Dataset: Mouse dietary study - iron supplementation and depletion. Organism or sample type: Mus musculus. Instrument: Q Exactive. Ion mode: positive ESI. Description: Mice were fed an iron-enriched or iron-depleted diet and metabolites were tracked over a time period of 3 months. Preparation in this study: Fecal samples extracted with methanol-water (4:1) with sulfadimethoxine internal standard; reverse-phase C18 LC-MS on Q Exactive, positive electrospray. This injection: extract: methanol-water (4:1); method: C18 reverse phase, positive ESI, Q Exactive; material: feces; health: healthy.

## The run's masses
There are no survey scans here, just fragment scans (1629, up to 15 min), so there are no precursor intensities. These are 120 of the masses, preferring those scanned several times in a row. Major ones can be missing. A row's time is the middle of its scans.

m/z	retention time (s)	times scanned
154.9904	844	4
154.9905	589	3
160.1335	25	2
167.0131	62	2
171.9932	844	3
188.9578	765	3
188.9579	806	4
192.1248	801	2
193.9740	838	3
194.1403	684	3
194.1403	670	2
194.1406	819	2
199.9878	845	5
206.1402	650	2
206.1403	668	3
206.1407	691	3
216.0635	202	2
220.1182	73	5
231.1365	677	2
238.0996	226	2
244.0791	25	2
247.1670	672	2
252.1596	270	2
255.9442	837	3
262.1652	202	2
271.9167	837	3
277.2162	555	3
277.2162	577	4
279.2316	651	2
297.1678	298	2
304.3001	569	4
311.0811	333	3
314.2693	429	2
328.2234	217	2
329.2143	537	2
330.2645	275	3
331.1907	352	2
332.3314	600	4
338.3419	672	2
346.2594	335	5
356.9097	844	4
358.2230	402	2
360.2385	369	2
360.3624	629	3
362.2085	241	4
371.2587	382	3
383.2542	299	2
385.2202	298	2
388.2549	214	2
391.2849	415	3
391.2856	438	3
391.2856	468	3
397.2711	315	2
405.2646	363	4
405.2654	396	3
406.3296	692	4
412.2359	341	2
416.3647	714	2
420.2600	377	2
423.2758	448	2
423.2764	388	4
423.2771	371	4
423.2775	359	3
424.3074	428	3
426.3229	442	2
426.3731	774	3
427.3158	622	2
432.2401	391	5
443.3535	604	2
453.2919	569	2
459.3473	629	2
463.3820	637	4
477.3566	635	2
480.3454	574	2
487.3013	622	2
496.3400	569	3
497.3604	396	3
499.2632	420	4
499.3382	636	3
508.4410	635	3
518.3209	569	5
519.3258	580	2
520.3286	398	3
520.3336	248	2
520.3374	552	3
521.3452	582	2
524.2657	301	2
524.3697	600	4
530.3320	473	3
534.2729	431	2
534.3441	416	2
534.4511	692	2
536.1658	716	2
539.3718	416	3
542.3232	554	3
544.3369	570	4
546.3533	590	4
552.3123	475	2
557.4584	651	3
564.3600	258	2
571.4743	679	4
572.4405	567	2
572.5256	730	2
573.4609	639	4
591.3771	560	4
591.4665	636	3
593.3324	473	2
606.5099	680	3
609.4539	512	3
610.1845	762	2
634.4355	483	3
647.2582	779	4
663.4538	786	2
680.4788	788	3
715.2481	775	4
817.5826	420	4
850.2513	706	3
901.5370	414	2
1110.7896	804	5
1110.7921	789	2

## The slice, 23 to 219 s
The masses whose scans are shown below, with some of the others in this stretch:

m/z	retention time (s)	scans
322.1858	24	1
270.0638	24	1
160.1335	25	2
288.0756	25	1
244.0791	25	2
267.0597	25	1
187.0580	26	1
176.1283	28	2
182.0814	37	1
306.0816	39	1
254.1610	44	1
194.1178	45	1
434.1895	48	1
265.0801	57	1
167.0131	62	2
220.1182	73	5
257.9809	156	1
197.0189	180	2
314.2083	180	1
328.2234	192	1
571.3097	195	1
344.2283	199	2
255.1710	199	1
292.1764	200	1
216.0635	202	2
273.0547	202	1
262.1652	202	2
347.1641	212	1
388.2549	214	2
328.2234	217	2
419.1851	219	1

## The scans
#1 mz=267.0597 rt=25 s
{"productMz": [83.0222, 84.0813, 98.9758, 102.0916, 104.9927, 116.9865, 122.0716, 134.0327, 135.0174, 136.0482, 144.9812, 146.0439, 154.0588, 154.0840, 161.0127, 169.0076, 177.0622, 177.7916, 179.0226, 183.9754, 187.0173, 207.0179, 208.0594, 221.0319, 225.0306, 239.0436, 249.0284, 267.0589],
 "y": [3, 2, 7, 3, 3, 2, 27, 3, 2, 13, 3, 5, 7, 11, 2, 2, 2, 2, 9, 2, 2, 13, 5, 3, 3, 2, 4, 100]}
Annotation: Fragments with one fitting formula: 84.0813 C5H10N+.

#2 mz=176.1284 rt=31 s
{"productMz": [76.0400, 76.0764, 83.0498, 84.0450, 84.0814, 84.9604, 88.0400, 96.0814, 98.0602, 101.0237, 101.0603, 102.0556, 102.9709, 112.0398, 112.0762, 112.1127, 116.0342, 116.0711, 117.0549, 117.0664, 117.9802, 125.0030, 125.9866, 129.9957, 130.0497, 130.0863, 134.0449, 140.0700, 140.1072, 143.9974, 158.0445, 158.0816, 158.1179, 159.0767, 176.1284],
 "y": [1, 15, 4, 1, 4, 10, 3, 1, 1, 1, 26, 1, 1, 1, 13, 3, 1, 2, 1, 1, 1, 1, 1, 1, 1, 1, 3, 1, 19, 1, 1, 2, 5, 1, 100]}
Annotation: C8H18NO3+; most likely C8H17NO3 as [M+H]+. No structure assigned.
Peak formulas, by exact mass:
- 76.0400 C2H6NO2+ loss of C6H12O
- 76.0764 C3H10NO+ loss of C5H8O2
- 83.0498 C5H7O+
- 84.0450 C4H6NO+
- 84.0814 C5H10N+ loss of C3H8O3
- 88.0400 C3H6NO2+ loss of C5H12O
- 101.0603 C5H9O2+ loss of C3H9NO
- 112.0762 C6H10NO+
- 112.1127 C7H14N+ loss of CH2O2 + H2O
- 116.0711 C5H10NO2+ loss of C3H8O
- 140.1072 C8H14NO+ loss of 2 H2O
- 158.1179 C8H16NO2+ loss of H2O
- 176.1284 C8H18NO3+ (precursor)
Ranked candidates for C8H17NO3 [M+H]+:
- 5-(3-hydroxypropylamino)pentanoic acid, O=C(O)CCCCNCCCO 26%
- other 74%

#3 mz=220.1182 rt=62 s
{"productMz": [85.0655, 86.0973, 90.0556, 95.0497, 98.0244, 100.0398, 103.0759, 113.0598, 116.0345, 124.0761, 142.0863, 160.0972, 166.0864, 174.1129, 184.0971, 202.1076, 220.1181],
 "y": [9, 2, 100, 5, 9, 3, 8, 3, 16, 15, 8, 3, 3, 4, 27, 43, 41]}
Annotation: C9H17NO5, seen as [M+H]+. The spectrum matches pantothenic acid, CC(C)(CO)C(O)C(=O)NCCC(=O)O (MSI level 2). Isomers are not excluded. Compound class: Organic oxygen compounds > Organooxygen compounds.
Peak formulas, by exact mass:
- 85.0655 C5H9O+ loss of C4H9NO4
- 86.0973 C5H12N+ loss of C4H6O5
- 90.0556 C3H8NO2+ loss of C6H10O3
- 95.0497 C6H7O+
- 98.0244 C4H4NO2+
- 100.0398 C4H6NO2+ loss of C5H12O3
- 103.0759 C5H11O2+ (*C(O)C(C)(C)CO)
- 113.0598 C6H9O2+ loss of C3H9NO3
- 116.0345 C4H6NO3+ (*C(=O)NCCC(=O)O)
- 124.0761 C7H10NO+
- 142.0863 C7H12NO2+ loss of C2H6O3
- 160.0972 C7H14NO3+ (*CNC(=O)C(O)C(C)(C)CO)
- 166.0864 C9H12NO2+ loss of 3 H2O
- 174.1129 C8H16NO3+ loss of CH2O2
- 184.0971 C9H14NO3+ loss of 2 H2O
- 202.1076 C9H16NO4+ loss of H2O
- 220.1181 C9H18NO5+ (precursor)

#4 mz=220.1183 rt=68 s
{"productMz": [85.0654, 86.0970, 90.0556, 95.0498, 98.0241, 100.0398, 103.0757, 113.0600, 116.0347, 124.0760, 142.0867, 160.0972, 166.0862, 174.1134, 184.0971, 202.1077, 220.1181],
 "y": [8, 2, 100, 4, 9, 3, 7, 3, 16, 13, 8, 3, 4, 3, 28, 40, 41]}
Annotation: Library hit: pantothenic acid; C9H17NO5; [M+H]+; CC(C)(CO)C(O)C(=O)NCCC(=O)O. Class: Organooxygen compounds.
Peak formulas, by exact mass:
- 85.0654 C5H9O+ loss of C4H9NO4
- 86.0970 C5H12N+ loss of C4H6O5
- 90.0556 C3H8NO2+ loss of C6H10O3
- 95.0498 C6H7O+
- 98.0241 C4H4NO2+
- 100.0398 C4H6NO2+ loss of C5H12O3
- 103.0757 C5H11O2+ (*C(O)C(C)(C)CO)
- 113.0600 C6H9O2+ loss of C3H9NO3
- 116.0347 C4H6NO3+ (*C(=O)NCCC(=O)O)
- 124.0760 C7H10NO+
- 142.0867 C7H12NO2+ loss of C2H6O3
- 160.0972 C7H14NO3+ (*CNC(=O)C(O)C(C)(C)CO)
- 166.0862 C9H12NO2+ loss of 3 H2O
- 174.1134 C8H16NO3+ loss of CH2O2
- 184.0971 C9H14NO3+ loss of 2 H2O
- 202.1077 C9H16NO4+ loss of H2O
- 220.1181 C9H18NO5+ (precursor)

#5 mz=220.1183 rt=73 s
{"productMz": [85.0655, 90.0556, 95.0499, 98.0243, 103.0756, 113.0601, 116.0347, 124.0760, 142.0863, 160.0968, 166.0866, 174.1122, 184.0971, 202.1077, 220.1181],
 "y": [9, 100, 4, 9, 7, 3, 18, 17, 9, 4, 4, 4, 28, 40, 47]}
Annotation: C9H17NO5, seen as [M+H]+. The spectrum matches pantothenic acid, CC(C)(CO)C(O)C(=O)NCCC(=O)O (MSI level 2). Isomers are not excluded.
Peak formulas, by exact mass:
- 85.0655 C5H9O+ loss of C4H9NO4
- 90.0556 C3H8NO2+ loss of C6H10O3
- 95.0499 C6H7O+
- 98.0243 C4H4NO2+
- 103.0756 C5H11O2+ (*C(O)C(C)(C)CO)
- 113.0601 C6H9O2+ loss of C3H9NO3
- 116.0347 C4H6NO3+ (*C(=O)NCCC(=O)O)
- 124.0760 C7H10NO+
- 142.0863 C7H12NO2+ loss of C2H6O3
- 160.0968 C7H14NO3+ (*CNC(=O)C(O)C(C)(C)CO)
- 166.0866 C9H12NO2+ loss of 3 H2O
- 174.1122 C8H16NO3+ loss of CH2O2
- 184.0971 C9H14NO3+ loss of 2 H2O
- 202.1077 C9H16NO4+ loss of H2O
- 220.1181 C9H18NO5+ (precursor)

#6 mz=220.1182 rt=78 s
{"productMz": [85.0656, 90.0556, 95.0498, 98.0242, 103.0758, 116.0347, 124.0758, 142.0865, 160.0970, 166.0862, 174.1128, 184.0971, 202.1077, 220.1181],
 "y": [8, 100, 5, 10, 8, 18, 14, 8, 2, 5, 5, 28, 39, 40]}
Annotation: [M+H]+ of pantothenic acid (C9H17NO5); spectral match. CC(C)(CO)C(O)C(=O)NCCC(=O)O. Class: Organooxygen compounds.
Peak formulas, by exact mass:
- 85.0656 C5H9O+ loss of C4H9NO4
- 90.0556 C3H8NO2+ loss of C6H10O3
- 95.0498 C6H7O+
- 98.0242 C4H4NO2+
- 103.0758 C5H11O2+ (*C(O)C(C)(C)CO)
- 116.0347 C4H6NO3+ (*C(=O)NCCC(=O)O)
- 124.0758 C7H10NO+
- 142.0865 C7H12NO2+ loss of C2H6O3
- 160.0970 C7H14NO3+ (*CNC(=O)C(O)C(C)(C)CO)
- 166.0862 C9H12NO2+ loss of 3 H2O
- 174.1128 C8H16NO3+ loss of CH2O2
- 184.0971 C9H14NO3+ loss of 2 H2O
- 202.1077 C9H16NO4+ loss of H2O
- 220.1181 C9H18NO5+ (precursor)

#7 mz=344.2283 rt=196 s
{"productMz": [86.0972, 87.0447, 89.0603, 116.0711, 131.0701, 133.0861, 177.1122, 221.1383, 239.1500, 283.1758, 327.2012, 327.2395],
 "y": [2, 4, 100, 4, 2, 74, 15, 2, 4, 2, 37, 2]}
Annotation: [M+NH4]+ of C14H30O8: heptaethylene glycol, OCCOCCOCCOCCOCCOCCOCCO.
Peak formulas, by exact mass:
- 87.0447 C4H7O2+
- 89.0603 C4H9O2+ (*CCOCCO)
- 133.0861 C6H13O3+ (*CCOCCOCCO)
- 177.1122 C8H17O4+ (*CCOCCOCCOCCO)
- 239.1500 C10H23O6+ (*OCCOCCOCCOCCOCCO)
- 327.2012 C14H31O8+ loss of NH3
Ranked candidates for C14H30O8 [M+NH4]+:
- heptaethylene glycol, OCCOCCOCCOCCOCCOCCOCCO 96%
- other 4%

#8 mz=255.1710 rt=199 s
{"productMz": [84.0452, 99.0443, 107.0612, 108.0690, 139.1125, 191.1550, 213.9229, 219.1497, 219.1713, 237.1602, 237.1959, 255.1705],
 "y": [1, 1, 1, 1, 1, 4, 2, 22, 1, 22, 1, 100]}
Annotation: C13H23N2O3+; most likely C13H22N2O3 as [M+H]+. No structure assigned.
Peak formulas, by exact mass:
- 191.1550 C12H19N2+ loss of CH2O2 + H2O
- 219.1497 C13H19N2O+ loss of 2 H2O
- 237.1602 C13H21N2O2+ loss of H2O
- 255.1705 C13H23N2O3+ (precursor)
Ranked candidates for C13H22N2O3 [M+H]+:
- O=C(O)CCCCCCCCC(O)c1cnc[nH]1 (in silico) 11%
- other 89%

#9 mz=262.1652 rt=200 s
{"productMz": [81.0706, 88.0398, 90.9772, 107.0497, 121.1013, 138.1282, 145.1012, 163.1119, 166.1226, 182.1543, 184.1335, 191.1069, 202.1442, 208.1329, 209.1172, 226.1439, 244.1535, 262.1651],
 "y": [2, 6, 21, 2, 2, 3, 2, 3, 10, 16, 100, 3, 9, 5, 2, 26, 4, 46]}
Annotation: C12H24NO5+; most likely C12H23NO5 as [M+H]+. No structure assigned.
Peak formulas, by exact mass:
- 88.0398 C3H6NO2+ loss of C9H18O3
- 166.1226 C10H16NO+
- 182.1543 C11H20NO+ loss of CH4O4
- 184.1335 C10H18NO2+ loss of C2H6O3
- 202.1442 C10H20NO3+ loss of C2H4O2
- 226.1439 C12H20NO3+ loss of 2 H2O
- 262.1651 C12H24NO5+ (precursor)

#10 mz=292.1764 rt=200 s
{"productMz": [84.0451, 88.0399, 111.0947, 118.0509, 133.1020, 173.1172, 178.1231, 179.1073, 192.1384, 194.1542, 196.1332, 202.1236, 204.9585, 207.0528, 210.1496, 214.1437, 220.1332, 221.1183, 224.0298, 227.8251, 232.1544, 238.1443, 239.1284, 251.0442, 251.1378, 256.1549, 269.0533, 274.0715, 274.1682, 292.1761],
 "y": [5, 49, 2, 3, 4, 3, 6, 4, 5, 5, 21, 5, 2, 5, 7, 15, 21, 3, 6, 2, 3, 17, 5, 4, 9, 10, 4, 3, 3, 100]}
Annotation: Formula C13H25NO6 ([M+H]+), rings plus double bonds: 2. No structure assigned.
Peak formulas, by exact mass:
- 84.0451 C4H6NO+
- 88.0399 C3H6NO2+
- 118.0509 C4H8NO3+ loss of C9H18O3
- 133.1020 C10H13+
- 173.1172 C9H17O3+ loss of C4H9NO3
- 178.1231 C11H16NO+
- 179.1073 C11H15O2+
- 192.1384 C12H18NO+
- 194.1542 C12H20NO+
- 196.1332 C11H18NO2+
- 202.1236 C13H16NO+
- 210.1496 C12H20NO2+
- 214.1437 C11H20NO3+ loss of C2H6O3
- 220.1332 C13H18NO2+
- 221.1183 C13H17O3+
- 232.1544 C11H22NO4+ loss of C2H4O2
- 238.1443 C13H20NO3+ loss of 3 H2O
- 239.1284 C13H19O4+ loss of 2 H2O + NH3
- 256.1549 C13H22NO4+ loss of 2 H2O
- 292.1761 C13H26NO6+ (precursor)

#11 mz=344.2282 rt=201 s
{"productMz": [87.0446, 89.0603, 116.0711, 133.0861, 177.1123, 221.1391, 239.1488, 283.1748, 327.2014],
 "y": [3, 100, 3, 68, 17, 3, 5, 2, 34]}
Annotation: [M+NH4]+ of C14H30O8: heptaethylene glycol, OCCOCCOCCOCCOCCOCCOCCO. Class: Organooxygen compounds.
Peak formulas, by exact mass:
- 89.0603 C4H9O2+ (*CCOCCO)
- 133.0861 C6H13O3+ (*CCOCCOCCO)
- 177.1123 C8H17O4+ (*CCOCCOCCOCCO)
- 239.1488 C10H23O6+ (*OCCOCCOCCOCCOCCO)
- 327.2014 C14H31O8+ loss of NH3
Ranked candidates for C14H30O8 [M+NH4]+:
- heptaethylene glycol, OCCOCCOCCOCCOCCOCCOCCO 96%
- other 4%

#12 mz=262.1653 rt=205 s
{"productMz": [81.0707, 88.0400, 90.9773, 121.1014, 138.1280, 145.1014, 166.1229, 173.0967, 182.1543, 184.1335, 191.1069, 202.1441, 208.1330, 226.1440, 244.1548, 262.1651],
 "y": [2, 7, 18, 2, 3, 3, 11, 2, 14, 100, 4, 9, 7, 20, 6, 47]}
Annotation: Ion formula C12H24NO5+; adduct and structure open.
Peak formulas, by exact mass:
- 88.0400 C3H6NO2+ loss of C9H18O3
- 166.1229 C10H16NO+
- 182.1543 C11H20NO+ loss of CH4O4
- 184.1335 C10H18NO2+ loss of C2H6O3
- 202.1441 C10H20NO3+ loss of C2H4O2
- 208.1330 C12H18NO2+ loss of 3 H2O
- 226.1440 C12H20NO3+ loss of 2 H2O
- 244.1548 C12H22NO4+ loss of H2O
- 262.1651 C12H24NO5+ (precursor)

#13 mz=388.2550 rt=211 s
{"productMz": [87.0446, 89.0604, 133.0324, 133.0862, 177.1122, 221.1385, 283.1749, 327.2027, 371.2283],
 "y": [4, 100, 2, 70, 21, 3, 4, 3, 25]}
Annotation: [M+NH4]+ of C16H34O9: Octaethylene glycol, OCCOCCOCCOCCOCCOCCOCCOCCO. Class: Organooxygen compounds.
Peak formulas, by exact mass:
- 89.0604 C4H9O2+ (*CCOCCO)
- 133.0862 C6H13O3+ (*CCOCCOCCO)
- 177.1122 C8H17O4+ (*CCOCCOCCOCCO)
- 371.2283 C16H35O9+ loss of NH3
Ranked candidates for C16H34O9 [M+NH4]+:
- Octaethylene glycol, OCCOCCOCCOCCOCCOCCOCCOCCO 91%
- other 9%

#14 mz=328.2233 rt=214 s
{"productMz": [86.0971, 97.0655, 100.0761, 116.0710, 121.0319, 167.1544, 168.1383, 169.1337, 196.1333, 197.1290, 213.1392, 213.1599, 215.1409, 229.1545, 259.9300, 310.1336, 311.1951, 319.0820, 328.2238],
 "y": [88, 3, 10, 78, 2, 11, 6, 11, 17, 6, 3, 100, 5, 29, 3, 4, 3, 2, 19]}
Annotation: C16H30N3O4+; most likely C16H29N3O4 as [M+H]+. No structure assigned. Class: Carboxylic acids and derivatives.
Peak formulas, by exact mass:
- 86.0971 C5H12N+
- 100.0761 C5H10NO+
- 116.0710 C5H10NO2+
- 167.1544 C10H19N2+ loss of C6H11NO4
- 168.1383 C10H18NO+ loss of C6H12N2O3
- 169.1337 C9H17N2O+ loss of C7H13NO3
- 196.1333 C11H18NO2+ loss of C5H12N2O2
- 197.1290 C10H17N2O2+ loss of C6H13NO2
- 213.1599 C11H21N2O2+ loss of C5H9NO2
- 229.1545 C11H21N2O3+ loss of C5H9NO
- 328.2238 C16H30N3O4+ (precursor)
Ranked candidates for C16H29N3O4 [M+H]+:
- Val-Leu-Pro, CC(C)CC(NC(=O)C(N)C(C)C)C(=O)N1CCCC1C(=O)O 15%
- Val-Ile-Pro, CCC(C)C(NC(=O)C(N)C(C)C)C(=O)N1CCCC1C(=O)O 10%
- Ile-Val-Pro, CCC(C)C(N)C(=O)NC(C(=O)N1CCCC1C(=O)O)C(C)C 5%
- Leu-Val-Pro, CC(C)CC(N)C(=O)NC(C(=O)N1CCCC1C(=O)O)C(C)C 5%
- other 65%

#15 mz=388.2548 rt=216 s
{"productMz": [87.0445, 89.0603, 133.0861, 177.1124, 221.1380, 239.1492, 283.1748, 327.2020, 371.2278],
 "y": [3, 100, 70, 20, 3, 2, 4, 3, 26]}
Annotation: [M+NH4]+ of C16H34O9: Octaethylene glycol, OCCOCCOCCOCCOCCOCCOCCOCCO. Class: Organooxygen compounds.
Peak formulas, by exact mass:
- 89.0603 C4H9O2+ (*CCOCCO)
- 133.0861 C6H13O3+ (*CCOCCOCCO)
- 177.1124 C8H17O4+ (*CCOCCOCCOCCO)
- 371.2278 C16H35O9+ loss of NH3
Ranked candidates for C16H34O9 [M+NH4]+:
- Octaethylene glycol, OCCOCCOCCOCCOCCOCCOCCOCCO 91%
- other 9%

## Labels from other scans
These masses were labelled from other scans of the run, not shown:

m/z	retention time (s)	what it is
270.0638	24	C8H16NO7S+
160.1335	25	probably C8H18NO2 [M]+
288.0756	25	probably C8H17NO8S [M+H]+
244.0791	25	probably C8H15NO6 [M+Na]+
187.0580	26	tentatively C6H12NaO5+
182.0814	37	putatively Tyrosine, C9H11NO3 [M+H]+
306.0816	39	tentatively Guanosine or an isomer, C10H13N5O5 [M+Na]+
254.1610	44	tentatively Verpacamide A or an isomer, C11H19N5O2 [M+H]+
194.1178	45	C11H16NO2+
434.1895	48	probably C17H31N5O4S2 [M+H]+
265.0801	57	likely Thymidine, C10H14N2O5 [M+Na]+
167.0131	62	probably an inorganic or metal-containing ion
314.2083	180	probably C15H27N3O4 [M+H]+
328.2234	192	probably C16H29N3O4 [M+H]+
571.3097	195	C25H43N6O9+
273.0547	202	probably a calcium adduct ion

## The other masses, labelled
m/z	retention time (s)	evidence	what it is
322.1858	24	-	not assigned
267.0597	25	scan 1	not assigned
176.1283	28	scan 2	probably C8H17NO3 [M+H]+
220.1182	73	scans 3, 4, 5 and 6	putatively pantothenic acid, C9H17NO5 [M+H]+
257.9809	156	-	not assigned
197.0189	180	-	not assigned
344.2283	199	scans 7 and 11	heptaethylene glycol, C14H30O8 [M+NH4]+, usually a lab contaminant
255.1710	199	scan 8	probably C13H22N2O3 [M+H]+
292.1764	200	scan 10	probably C13H25NO6 [M+H]+
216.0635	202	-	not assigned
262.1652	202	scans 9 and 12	probably C12H23NO5 [M+H]+
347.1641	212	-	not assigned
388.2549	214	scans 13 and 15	Octaethylene glycol, C16H34O9 [M+NH4]+, usually a lab contaminant
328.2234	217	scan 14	probably C16H29N3O4 [M+H]+
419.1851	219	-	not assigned